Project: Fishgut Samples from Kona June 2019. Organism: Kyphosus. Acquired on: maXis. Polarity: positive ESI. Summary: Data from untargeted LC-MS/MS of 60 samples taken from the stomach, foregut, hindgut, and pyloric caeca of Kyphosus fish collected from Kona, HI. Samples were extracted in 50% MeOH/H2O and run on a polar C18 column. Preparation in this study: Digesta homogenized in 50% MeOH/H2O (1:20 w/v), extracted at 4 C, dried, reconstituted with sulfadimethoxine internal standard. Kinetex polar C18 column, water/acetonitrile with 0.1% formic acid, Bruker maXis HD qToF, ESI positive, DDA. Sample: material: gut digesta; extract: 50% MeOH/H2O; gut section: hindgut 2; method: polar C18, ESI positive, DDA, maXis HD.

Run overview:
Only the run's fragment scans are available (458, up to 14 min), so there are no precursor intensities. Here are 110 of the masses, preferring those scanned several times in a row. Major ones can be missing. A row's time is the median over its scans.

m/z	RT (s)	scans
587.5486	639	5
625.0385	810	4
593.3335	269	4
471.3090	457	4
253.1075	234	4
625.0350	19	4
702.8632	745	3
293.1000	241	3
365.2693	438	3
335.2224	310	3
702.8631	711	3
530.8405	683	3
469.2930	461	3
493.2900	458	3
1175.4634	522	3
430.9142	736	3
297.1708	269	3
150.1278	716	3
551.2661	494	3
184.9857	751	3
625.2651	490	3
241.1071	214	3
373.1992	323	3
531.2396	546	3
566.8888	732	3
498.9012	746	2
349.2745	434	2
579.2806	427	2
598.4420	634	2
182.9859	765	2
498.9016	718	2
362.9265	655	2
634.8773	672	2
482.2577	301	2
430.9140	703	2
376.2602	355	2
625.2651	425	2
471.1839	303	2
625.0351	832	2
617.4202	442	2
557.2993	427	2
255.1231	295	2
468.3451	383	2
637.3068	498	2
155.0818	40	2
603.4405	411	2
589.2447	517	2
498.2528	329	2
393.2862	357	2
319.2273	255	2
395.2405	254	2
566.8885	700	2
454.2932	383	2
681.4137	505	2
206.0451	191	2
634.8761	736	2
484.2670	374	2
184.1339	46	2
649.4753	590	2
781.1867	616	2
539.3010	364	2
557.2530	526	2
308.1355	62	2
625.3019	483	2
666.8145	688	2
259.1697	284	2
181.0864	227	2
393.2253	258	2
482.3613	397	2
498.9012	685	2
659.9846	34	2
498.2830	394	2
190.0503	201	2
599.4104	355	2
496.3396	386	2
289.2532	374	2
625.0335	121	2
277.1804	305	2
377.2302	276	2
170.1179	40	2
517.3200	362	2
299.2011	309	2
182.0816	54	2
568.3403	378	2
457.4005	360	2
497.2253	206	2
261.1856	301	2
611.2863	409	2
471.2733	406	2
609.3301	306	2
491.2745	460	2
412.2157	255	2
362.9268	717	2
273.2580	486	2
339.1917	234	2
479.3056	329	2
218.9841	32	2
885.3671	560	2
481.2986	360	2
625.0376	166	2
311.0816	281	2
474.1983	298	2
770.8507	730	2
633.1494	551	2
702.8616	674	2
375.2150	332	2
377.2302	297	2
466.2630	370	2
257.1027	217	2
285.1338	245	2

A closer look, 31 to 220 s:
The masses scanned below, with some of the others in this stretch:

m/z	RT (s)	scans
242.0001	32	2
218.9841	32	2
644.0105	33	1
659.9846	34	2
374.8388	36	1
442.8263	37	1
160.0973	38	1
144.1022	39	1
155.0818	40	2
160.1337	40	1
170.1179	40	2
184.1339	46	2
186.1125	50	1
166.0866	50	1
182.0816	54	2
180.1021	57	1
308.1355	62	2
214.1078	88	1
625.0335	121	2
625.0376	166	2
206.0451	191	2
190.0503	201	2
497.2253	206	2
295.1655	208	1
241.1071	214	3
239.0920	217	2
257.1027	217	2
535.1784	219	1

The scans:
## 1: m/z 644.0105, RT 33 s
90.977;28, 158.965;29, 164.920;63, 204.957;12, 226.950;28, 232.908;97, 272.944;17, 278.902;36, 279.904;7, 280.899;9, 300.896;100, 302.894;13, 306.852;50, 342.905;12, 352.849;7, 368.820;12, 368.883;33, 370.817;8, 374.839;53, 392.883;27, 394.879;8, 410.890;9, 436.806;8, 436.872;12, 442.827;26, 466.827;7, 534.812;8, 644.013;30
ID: Likely inorganic or metal-containing ion. Estimated probability 0.65.

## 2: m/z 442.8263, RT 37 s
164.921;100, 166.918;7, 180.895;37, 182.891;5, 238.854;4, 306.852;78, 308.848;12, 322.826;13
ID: Likely inorganic or metal-containing ion. Estimated probability 0.80.

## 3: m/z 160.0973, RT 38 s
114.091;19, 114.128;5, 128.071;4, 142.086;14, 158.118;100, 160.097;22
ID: Ion formula probably C7H14NO3+. Much of the strong signal is not assigned to this ion.

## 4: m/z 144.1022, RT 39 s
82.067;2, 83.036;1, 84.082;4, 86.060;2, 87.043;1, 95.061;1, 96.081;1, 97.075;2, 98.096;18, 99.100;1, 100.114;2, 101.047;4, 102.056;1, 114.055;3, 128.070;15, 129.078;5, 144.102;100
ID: Ion formula C7H14NO2+; adduct and structure open. Estimated probability 1.00.
Peak formulas, by exact mass:
- 144.102 precursor
- 128.070 C6H10NO2+ loss of CH4
- 114.055 C5H8NO2+ loss of C2H6
- 102.056 C4H8NO2+ loss of C3H6
- 98.096 C6H12N+ loss of CH2O2
- 96.081 C6H10N+ loss of CH4O2
- 86.060 C4H8NO+ loss of C3H6O
- 84.082 C5H10N+ loss of C2H4O2

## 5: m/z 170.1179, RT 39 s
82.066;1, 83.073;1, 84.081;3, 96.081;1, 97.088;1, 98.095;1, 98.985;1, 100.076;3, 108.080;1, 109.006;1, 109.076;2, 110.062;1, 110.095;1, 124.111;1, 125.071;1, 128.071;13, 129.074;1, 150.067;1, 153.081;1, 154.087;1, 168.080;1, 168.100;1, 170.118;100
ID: C9H16NO2+; most likely C9H15NO2 as [M+H]+. No structure assigned. Estimated probability 0.85.
Peak formulas, by exact mass:
- 170.118 precursor
- 154.087 C8H12NO2+ loss of CH4
- 128.071 C6H10NO2+ loss of C3H6
- 124.111 C8H14N+ loss of CH2O2
- 108.080 C7H10N+ loss of C2H6O2
- 100.076 C5H10NO+ loss of C4H6O
- 96.081 C6H10N+ loss of C3H6O2
- 84.081 C5H10N+ loss of C4H6O2
- 82.066 C5H8N+ loss of C4H8O2

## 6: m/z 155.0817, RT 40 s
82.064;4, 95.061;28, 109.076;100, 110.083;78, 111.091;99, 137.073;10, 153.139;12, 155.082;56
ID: Ion formula C7H11N2O2+; adduct and structure open. Estimated probability 1.00.
Candidates for C7H10N2O2 [M+H]+, with the chance of each:
- 2-(3,5-dimethylimidazol-4-yl)acetic acid, Cc1ncn(C)c1CC(=O)O, p=0.09
- 2-(2,3-dimethylimidazol-4-yl)acetic acid, Cc1ncc(CC(=O)O)n1C, p=0.03
- other, p=0.88
Peak formulas, by exact mass:
- 155.082 precursor
- 111.091 C6H11N2+ loss of CO2
- 109.076 C6H9N2+ loss of CH2O2
- 95.061 C5H7N2+ loss of C2H4O2

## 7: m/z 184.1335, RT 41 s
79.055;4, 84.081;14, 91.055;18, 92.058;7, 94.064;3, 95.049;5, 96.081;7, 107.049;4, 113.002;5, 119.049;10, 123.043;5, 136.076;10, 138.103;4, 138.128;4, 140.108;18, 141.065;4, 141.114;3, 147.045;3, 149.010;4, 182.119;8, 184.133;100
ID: Ion formula C10H18NO2+; adduct and structure open. Estimated probability 0.98.
Peak formulas, by exact mass:
- 184.133 precursor
- 140.108 C8H14NO+ loss of C2H4O
- 138.128 C9H16N+ loss of CH2O2
- 136.076 C8H10NO+
- 107.049 C7H7O+
- 96.081 C6H10N+ loss of C4H8O2
- 95.049 C6H7O+ loss of C4H11NO
- 91.055 C7H7+
- 84.081 C5H10N+ loss of C5H8O2
- 79.055 C6H7+ loss of C4H11NO2

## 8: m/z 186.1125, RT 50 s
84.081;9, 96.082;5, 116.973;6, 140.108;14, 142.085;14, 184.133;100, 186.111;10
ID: C9H16NO3+; most likely C9H15NO3 as [M+H]+. No structure assigned. Much of the strong signal is not assigned to this ion.

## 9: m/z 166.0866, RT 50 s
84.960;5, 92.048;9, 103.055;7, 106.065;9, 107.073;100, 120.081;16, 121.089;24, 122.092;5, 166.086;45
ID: C9H12NO2+; most likely C9H11NO2 as [M+H]+. No structure assigned. Estimated probability 0.95.
Peak formulas, by exact mass:
- 166.086 precursor
- 121.089 C8H11N+•
- 120.081 C8H10N+ loss of CH2O2
- 107.073 C7H9N+•
- 106.065 C7H8N+ loss of C2H4O2
- 103.055 C8H7+ loss of CH5NO2

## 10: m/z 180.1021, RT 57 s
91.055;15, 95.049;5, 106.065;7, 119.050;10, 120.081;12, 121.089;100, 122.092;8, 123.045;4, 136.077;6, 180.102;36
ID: C10H14NO2+; most likely C10H13NO2 as [M+H]+. No structure assigned. Estimated probability 0.96.
Peak formulas, by exact mass:
- 180.102 precursor
- 123.045 C7H7O2+ loss of C3H7N
- 121.089 C8H11N+•
- 120.081 C8H10N+ loss of C2H4O2
- 119.050 C8H7O+ loss of C2H7NO
- 106.065 C7H8N+ loss of C3H6O2
- 95.049 C6H7O+ loss of C4H7NO
- 91.055 C7H7+ loss of C3H7NO2

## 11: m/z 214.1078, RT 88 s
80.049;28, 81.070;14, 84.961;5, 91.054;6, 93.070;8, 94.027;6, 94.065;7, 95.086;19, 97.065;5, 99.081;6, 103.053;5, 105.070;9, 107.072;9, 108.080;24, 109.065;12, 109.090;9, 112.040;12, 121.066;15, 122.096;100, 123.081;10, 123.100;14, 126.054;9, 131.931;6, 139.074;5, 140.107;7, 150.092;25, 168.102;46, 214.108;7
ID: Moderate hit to kainic acid, C=C(C)C1CNC(C(=O)O)C1CC(=O)O; C10H15NO4 as [M+H]+. The formula is firmer than the structure.
Peak formulas, by exact mass:
- 214.108 precursor
- 168.102 C9H14NO2+ loss of CH2O2
- 150.092 C9H12NO+ loss of CH2O2 + H2O
- 126.054 C6H8NO2+ loss of C4H8O2
- 123.081 C8H11O+ loss of C2H5NO3
- 122.096 C8H12N+ loss of C2H4O4
- 121.066 C8H9O+ loss of C2H7NO3
- 112.040 C5H6NO2+ loss of C5H10O2
- 109.065 C7H9O+ loss of C3H7NO3
- 108.080 C7H10N+ loss of C3H6O4
- 105.070 C8H9+ loss of C2H7NO4
- 99.081 C6H11O+ loss of C4H5NO3
- 97.065 C6H9O+ loss of C4H7NO3
- 95.086 C7H11+ loss of C3H5NO4
- 94.065 C6H8N+ loss of C4H8O4
- 93.070 C7H9+ loss of C3H7NO4
- 81.070 C6H9+ loss of C4H7NO4
- 80.049 C5H6N+ loss of C5H10O4

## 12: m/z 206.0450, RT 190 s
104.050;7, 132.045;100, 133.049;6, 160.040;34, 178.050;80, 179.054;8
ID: [M+H]+ of xanthurenic acid (C10H7NO4); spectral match. O=C(O)c1cc(O)c2cccc(O)c2n1.
Peak formulas, by exact mass:
- 178.050 C9H8NO3+ loss of CO
- 160.040 C9H6NO2+ loss of CH2O2
- 132.045 C8H6NO+ loss of C2H2O3
- 104.050 C7H6N+ loss of C3H2O4

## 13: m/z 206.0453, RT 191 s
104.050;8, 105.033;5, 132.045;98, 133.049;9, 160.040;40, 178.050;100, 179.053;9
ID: Neutral formula C10H7NO4 ([M+H]+); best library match xanthurenic acid, SMILES O=C(O)c1cc(O)c2cccc(O)c2n1.
Peak formulas, by exact mass:
- 178.050 C9H8NO3+ loss of CO
- 160.040 C9H6NO2+ loss of CH2O2
- 132.045 C8H6NO+ loss of C2H2O3
- 104.050 C7H6N+ loss of C3H2O4

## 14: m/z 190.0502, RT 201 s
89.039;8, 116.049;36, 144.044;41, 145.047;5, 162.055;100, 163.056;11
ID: Level 2: Kynurenic acid | C10H7NO3 | [M+H]+ | O=C(O)c1cc(O)c2ccccc2n1 The spectrum does not separate it from 1-oxo-1,2-dihydroisoquinoline-3-carboxylic acid (O=C(O)c1cc2ccccc2c(=O)[nH]1).
Peak formulas, by exact mass:
- 162.055 C9H8NO2+ loss of CO
- 144.044 C9H6NO+ loss of CH2O2
- 116.049 C8H6N+ loss of C2H2O3
- 89.039 C7H5+ loss of C3H3NO3

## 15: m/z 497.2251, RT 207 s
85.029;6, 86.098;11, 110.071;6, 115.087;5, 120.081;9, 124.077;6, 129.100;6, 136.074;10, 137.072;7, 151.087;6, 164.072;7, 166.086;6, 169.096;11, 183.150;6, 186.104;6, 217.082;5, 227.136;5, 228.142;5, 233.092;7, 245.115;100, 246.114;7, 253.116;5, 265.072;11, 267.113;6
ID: Fragments with one fitting formula: 151.087 C8H11N2O+, 137.072 C7H9N2O+, 120.081 C8H10N+, 115.087 C5H11N2O+, 110.071 C5H8N3+, 85.029 C4H5O2+. No confident formula. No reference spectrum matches.

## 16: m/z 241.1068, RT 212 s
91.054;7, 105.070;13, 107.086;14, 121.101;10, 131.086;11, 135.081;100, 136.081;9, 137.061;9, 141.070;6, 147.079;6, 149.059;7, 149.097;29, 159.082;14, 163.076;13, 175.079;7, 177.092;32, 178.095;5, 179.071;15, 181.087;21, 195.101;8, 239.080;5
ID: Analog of 7,8-dihydroxy-3,5,7-trimethyl-8H-isochromen-6-one (CC1=CC2=C(C)C(=O)C(C)(O)C(O)C2=CO1); mass difference +18.0106, +H2O. (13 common, 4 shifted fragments) That gives C12H17O5+. The link is tentative.
Peak formulas, by exact mass:
- 181.087 C10H13O3+ loss of C2H4O2
- 179.071 C10H11O3+ loss of C2H6O2
- 177.092 C11H13O2+ loss of CH2O2 + H2O
- 163.076 C10H11O2+ loss of C2H6O3
- 159.082 C11H11O+
- 141.070 C11H9+
- 135.081 C9H11O+ loss of C3H6O4
- 131.086 C10H11+ loss of C2H6O5
- 121.101 C9H13+ loss of C3H4O5
- 107.086 C8H11+ loss of C4H6O5
- 105.070 C8H9+ loss of C4H8O5
- 91.054 C7H7+ loss of C5H10O5

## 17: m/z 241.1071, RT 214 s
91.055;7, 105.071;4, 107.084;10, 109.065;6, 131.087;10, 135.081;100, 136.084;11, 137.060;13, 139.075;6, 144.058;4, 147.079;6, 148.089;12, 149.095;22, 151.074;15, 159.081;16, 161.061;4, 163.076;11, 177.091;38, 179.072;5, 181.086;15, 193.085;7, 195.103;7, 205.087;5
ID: C12H17O5+; most likely C12H16O5 as [M+H]+. No structure assigned. Estimated probability 0.97.
Candidates for C12H16O5 [M+H]+, with the chance of each:
- 3,4-dimethyl-5-carboxyethyl-2-furanpropanoic acid, Cc1c(CCC(=O)O)oc(CCC(=O)O)c1C, p=0.26
- 3-methyl-5-carboxypropyl-2-furanpropanoic acid, Cc1cc(CCCC(=O)O)oc1CCC(=O)O, p=0.05
- other, p=0.69
Peak formulas, by exact mass:
- 193.085 C11H13O3+ loss of CH4O2
- 181.086 C10H13O3+ loss of C2H4O2
- 179.072 C10H11O3+ loss of C2H6O2
- 177.091 C11H13O2+ loss of CH2O2 + H2O
- 163.076 C10H11O2+ loss of C2H6O3
- 159.081 C11H11O+
- 148.089 C10H12O+•
- 139.075 C8H11O2+ loss of C4H6O3
- 137.060 C8H9O2+ loss of C4H8O3
- 135.081 C9H11O+ loss of C3H6O4
- 131.087 C10H11+ loss of C2H6O5
- 109.065 C7H9O+ loss of C5H8O4
- 91.055 C7H7+ loss of C5H10O5

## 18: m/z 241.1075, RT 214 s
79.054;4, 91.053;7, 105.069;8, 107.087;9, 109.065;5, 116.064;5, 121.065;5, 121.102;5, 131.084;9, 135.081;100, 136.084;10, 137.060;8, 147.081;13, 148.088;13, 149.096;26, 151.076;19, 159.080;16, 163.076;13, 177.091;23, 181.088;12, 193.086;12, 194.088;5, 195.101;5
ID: C12H17O5+; most likely C12H16O5 as [M+H]+. No structure assigned. Estimated probability 0.96.
Candidates for C12H16O5 [M+H]+, with the chance of each:
- 3,4-dimethyl-5-carboxyethyl-2-furanpropanoic acid, Cc1c(CCC(=O)O)oc(CCC(=O)O)c1C, p=0.26
- 3-methyl-5-carboxypropyl-2-furanpropanoic acid, Cc1cc(CCCC(=O)O)oc1CCC(=O)O, p=0.05
- other, p=0.69
Peak formulas, by exact mass:
- 193.086 C11H13O3+ loss of CH4O2
- 177.091 C11H13O2+ loss of CH2O2 + H2O
- 163.076 C10H11O2+ loss of C2H6O3
- 159.080 C11H11O+
- 151.076 C9H11O2+ loss of C3H6O3
- 149.096 C10H13O+ loss of C2H4O4
- 148.088 C10H12O+•
- 147.081 C10H11O+ loss of C2H6O4
- 137.060 C8H9O2+ loss of C4H8O3
- 135.081 C9H11O+ loss of C3H6O4
- 121.102 C9H13+ loss of C3H4O5
- 121.065 C8H9O+ loss of C4H8O4
- 109.065 C7H9O+ loss of C5H8O4
- 107.087 C8H11+ loss of C4H6O5
- 79.054 C6H7+ loss of C6H10O5

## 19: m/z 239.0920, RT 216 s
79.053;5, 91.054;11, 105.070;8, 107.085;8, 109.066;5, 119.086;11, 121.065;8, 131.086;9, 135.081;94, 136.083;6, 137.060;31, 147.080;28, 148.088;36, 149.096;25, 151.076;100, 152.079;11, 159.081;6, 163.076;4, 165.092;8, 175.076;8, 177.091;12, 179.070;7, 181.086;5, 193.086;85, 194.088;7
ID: C12H15O5+; most likely C12H14O5 as [M+H]+. No structure assigned. Estimated probability 0.76.
Peak formulas, by exact mass:
- 193.086 C11H13O3+ loss of CH2O2
- 181.086 C10H13O3+ loss of C2H2O2
- 179.070 C10H11O3+ loss of C2H4O2
- 177.091 C11H13O2+ loss of CH2O3
- 175.076 C11H11O2+ loss of CH2O2 + H2O
- 165.092 C10H13O2+ loss of C2H2O3
- 163.076 C10H11O2+ loss of C2H4O3
- 159.081 C11H11O+ loss of CH4O4
- 151.076 C9H11O2+ loss of C3H4O3
- 149.096 C10H13O+ loss of C2H2O4
- 148.088 C10H12O+•
- 147.080 C10H11O+ loss of C2H4O4
- 137.060 C8H9O2+ loss of C4H6O3
- 135.081 C9H11O+ loss of C3H4O4
- 131.086 C10H11+ loss of C2H4O5
- 121.065 C8H9O+ loss of C4H6O4
- 119.086 C9H11+ loss of C3H4O5
- 109.066 C7H9O+ loss of C5H6O4
- 107.085 C8H11+ loss of C4H4O5
- 105.070 C8H9+ loss of C4H6O5
- 91.054 C7H7+ loss of C5H8O5
- 79.053 C6H7+ loss of C6H8O5

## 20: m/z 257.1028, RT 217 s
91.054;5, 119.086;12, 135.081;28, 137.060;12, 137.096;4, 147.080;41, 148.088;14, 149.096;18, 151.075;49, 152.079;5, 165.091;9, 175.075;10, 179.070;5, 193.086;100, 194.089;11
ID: C12H17O6+; most likely C12H16O6 as [M+H]+. No structure assigned. Estimated probability 0.93.
Candidates for C12H16O6 [M+H]+, with the chance of each:
- Paralactonic acid D, CC1C=C(CCC(=O)O)C(=O)OC1CCC(=O)O, p=0.07
- CC1(C)CC(=O)C(C(CC(=O)O)C(=O)O)=C(O)C1, p=0.04
- other, p=0.89
Peak formulas, by exact mass:
- 193.086 C11H13O3+ loss of CH2O2 + H2O
- 179.070 C10H11O3+ loss of C2H6O3
- 175.075 C11H11O2+
- 165.091 C10H13O2+ loss of C2H4O4
- 151.075 C9H11O2+ loss of C3H6O4
- 149.096 C10H13O+ loss of C2H4O5
- 148.088 C10H12O+•
- 147.080 C10H11O+ loss of C2H6O5
- 137.096 C9H13O+ loss of C3H4O5
- 137.060 C8H9O2+ loss of C4H8O4
- 135.081 C9H11O+ loss of C3H6O5
- 119.086 C9H11+ loss of C3H6O6
- 91.054 C7H7+ loss of C5H10O6

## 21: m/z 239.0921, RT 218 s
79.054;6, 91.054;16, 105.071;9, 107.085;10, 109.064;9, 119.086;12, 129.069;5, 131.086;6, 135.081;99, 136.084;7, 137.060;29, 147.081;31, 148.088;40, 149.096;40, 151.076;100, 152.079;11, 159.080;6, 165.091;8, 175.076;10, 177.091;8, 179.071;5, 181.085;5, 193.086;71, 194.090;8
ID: Appears at about the same time as scan 20, and the two masses fit one molecule, C12H16O6, as [M+H]+ there and [M+H-H2O]+ here. The ion is then C12H15O5+.
Peak formulas, by exact mass:
- 193.086 C11H13O3+ loss of CH2O2
- 179.071 C10H11O3+ loss of C2H4O2
- 177.091 C11H13O2+ loss of CH2O3
- 175.076 C11H11O2+ loss of CH2O2 + H2O
- 165.091 C10H13O2+ loss of C2H2O3
- 151.076 C9H11O2+ loss of C3H4O3
- 149.096 C10H13O+ loss of C2H2O4
- 148.088 C10H12O+•
- 147.081 C10H11O+ loss of C2H4O4
- 137.060 C8H9O2+ loss of C4H6O3
- 135.081 C9H11O+ loss of C3H4O4
- 131.086 C10H11+ loss of C2H4O5
- 119.086 C9H11+ loss of C3H4O5
- 109.064 C7H9O+ loss of C5H6O4
- 107.085 C8H11+ loss of C4H4O5
- 105.071 C8H9+ loss of C4H6O5
- 91.054 C7H7+ loss of C5H8O5
- 79.054 C6H7+ loss of C6H8O5

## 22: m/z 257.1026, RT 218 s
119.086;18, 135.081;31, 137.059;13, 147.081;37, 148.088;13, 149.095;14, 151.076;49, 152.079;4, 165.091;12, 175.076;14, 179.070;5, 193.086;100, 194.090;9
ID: C12H17O6+; most likely C12H16O6 as [M+H]+. No structure assigned. Estimated probability 0.93.
Candidates for C12H16O6 [M+H]+, with the chance of each:
- Paralactonic acid D, CC1C=C(CCC(=O)O)C(=O)OC1CCC(=O)O, p=0.07
- CC1(C)CC(=O)C(C(CC(=O)O)C(=O)O)=C(O)C1, p=0.04
- other, p=0.89
Peak formulas, by exact mass:
- 193.086 C11H13O3+ loss of CH2O2 + H2O
- 179.070 C10H11O3+ loss of C2H6O3
- 175.076 C11H11O2+
- 165.091 C10H13O2+ loss of C2H4O4
- 151.076 C9H11O2+ loss of C3H6O4
- 149.095 C10H13O+ loss of C2H4O5
- 148.088 C10H12O+•
- 147.081 C10H11O+ loss of C2H6O5
- 137.059 C8H9O2+ loss of C4H8O4
- 135.081 C9H11O+ loss of C3H6O5
- 119.086 C9H11+ loss of C3H6O6

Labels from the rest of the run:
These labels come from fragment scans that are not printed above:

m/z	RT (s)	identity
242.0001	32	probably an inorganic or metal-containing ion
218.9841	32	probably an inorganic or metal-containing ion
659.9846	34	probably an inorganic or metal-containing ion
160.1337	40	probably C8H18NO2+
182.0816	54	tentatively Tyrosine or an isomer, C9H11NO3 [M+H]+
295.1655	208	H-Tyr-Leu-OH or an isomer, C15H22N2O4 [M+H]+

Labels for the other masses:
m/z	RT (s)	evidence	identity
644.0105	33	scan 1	probably an inorganic or metal-containing ion
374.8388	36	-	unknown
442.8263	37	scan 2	probably an inorganic or metal-containing ion
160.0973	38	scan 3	tentatively C7H14NO3+ (the spectrum may be mixed)
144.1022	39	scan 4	C7H14NO2+
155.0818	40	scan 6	C7H11N2O2+
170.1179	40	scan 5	probably C9H15NO2 [M+H]+
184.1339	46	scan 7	C10H18NO2+
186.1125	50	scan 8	probably C9H15NO3 [M+H]+ (the spectrum may be mixed)
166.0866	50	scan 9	probably C9H11NO2 [M+H]+
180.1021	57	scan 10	probably C10H13NO2 [M+H]+
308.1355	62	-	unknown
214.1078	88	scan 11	tentatively kainic acid or an isomer, C10H15NO4 [M+H]+
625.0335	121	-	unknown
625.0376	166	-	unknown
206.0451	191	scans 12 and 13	putatively xanthurenic acid, C10H7NO4 [M+H]+
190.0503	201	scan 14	putatively Kynurenic acid or an isomer, C10H7NO3 [M+H]+
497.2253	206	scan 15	unknown
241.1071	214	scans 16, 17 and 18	probably C12H16O5 [M+H]+
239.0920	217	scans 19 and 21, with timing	probably [M+H-H2O]+ of the molecule that gives 257.1027 (C12H16O6)
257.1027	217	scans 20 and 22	probably C12H16O6 [M+H]+
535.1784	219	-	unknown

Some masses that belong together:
- At 217 s, 2 masses probably come from one molecule, C12H16O6: 257.1027 [M+H]+ and 239.0920 [M+H-H2O]+.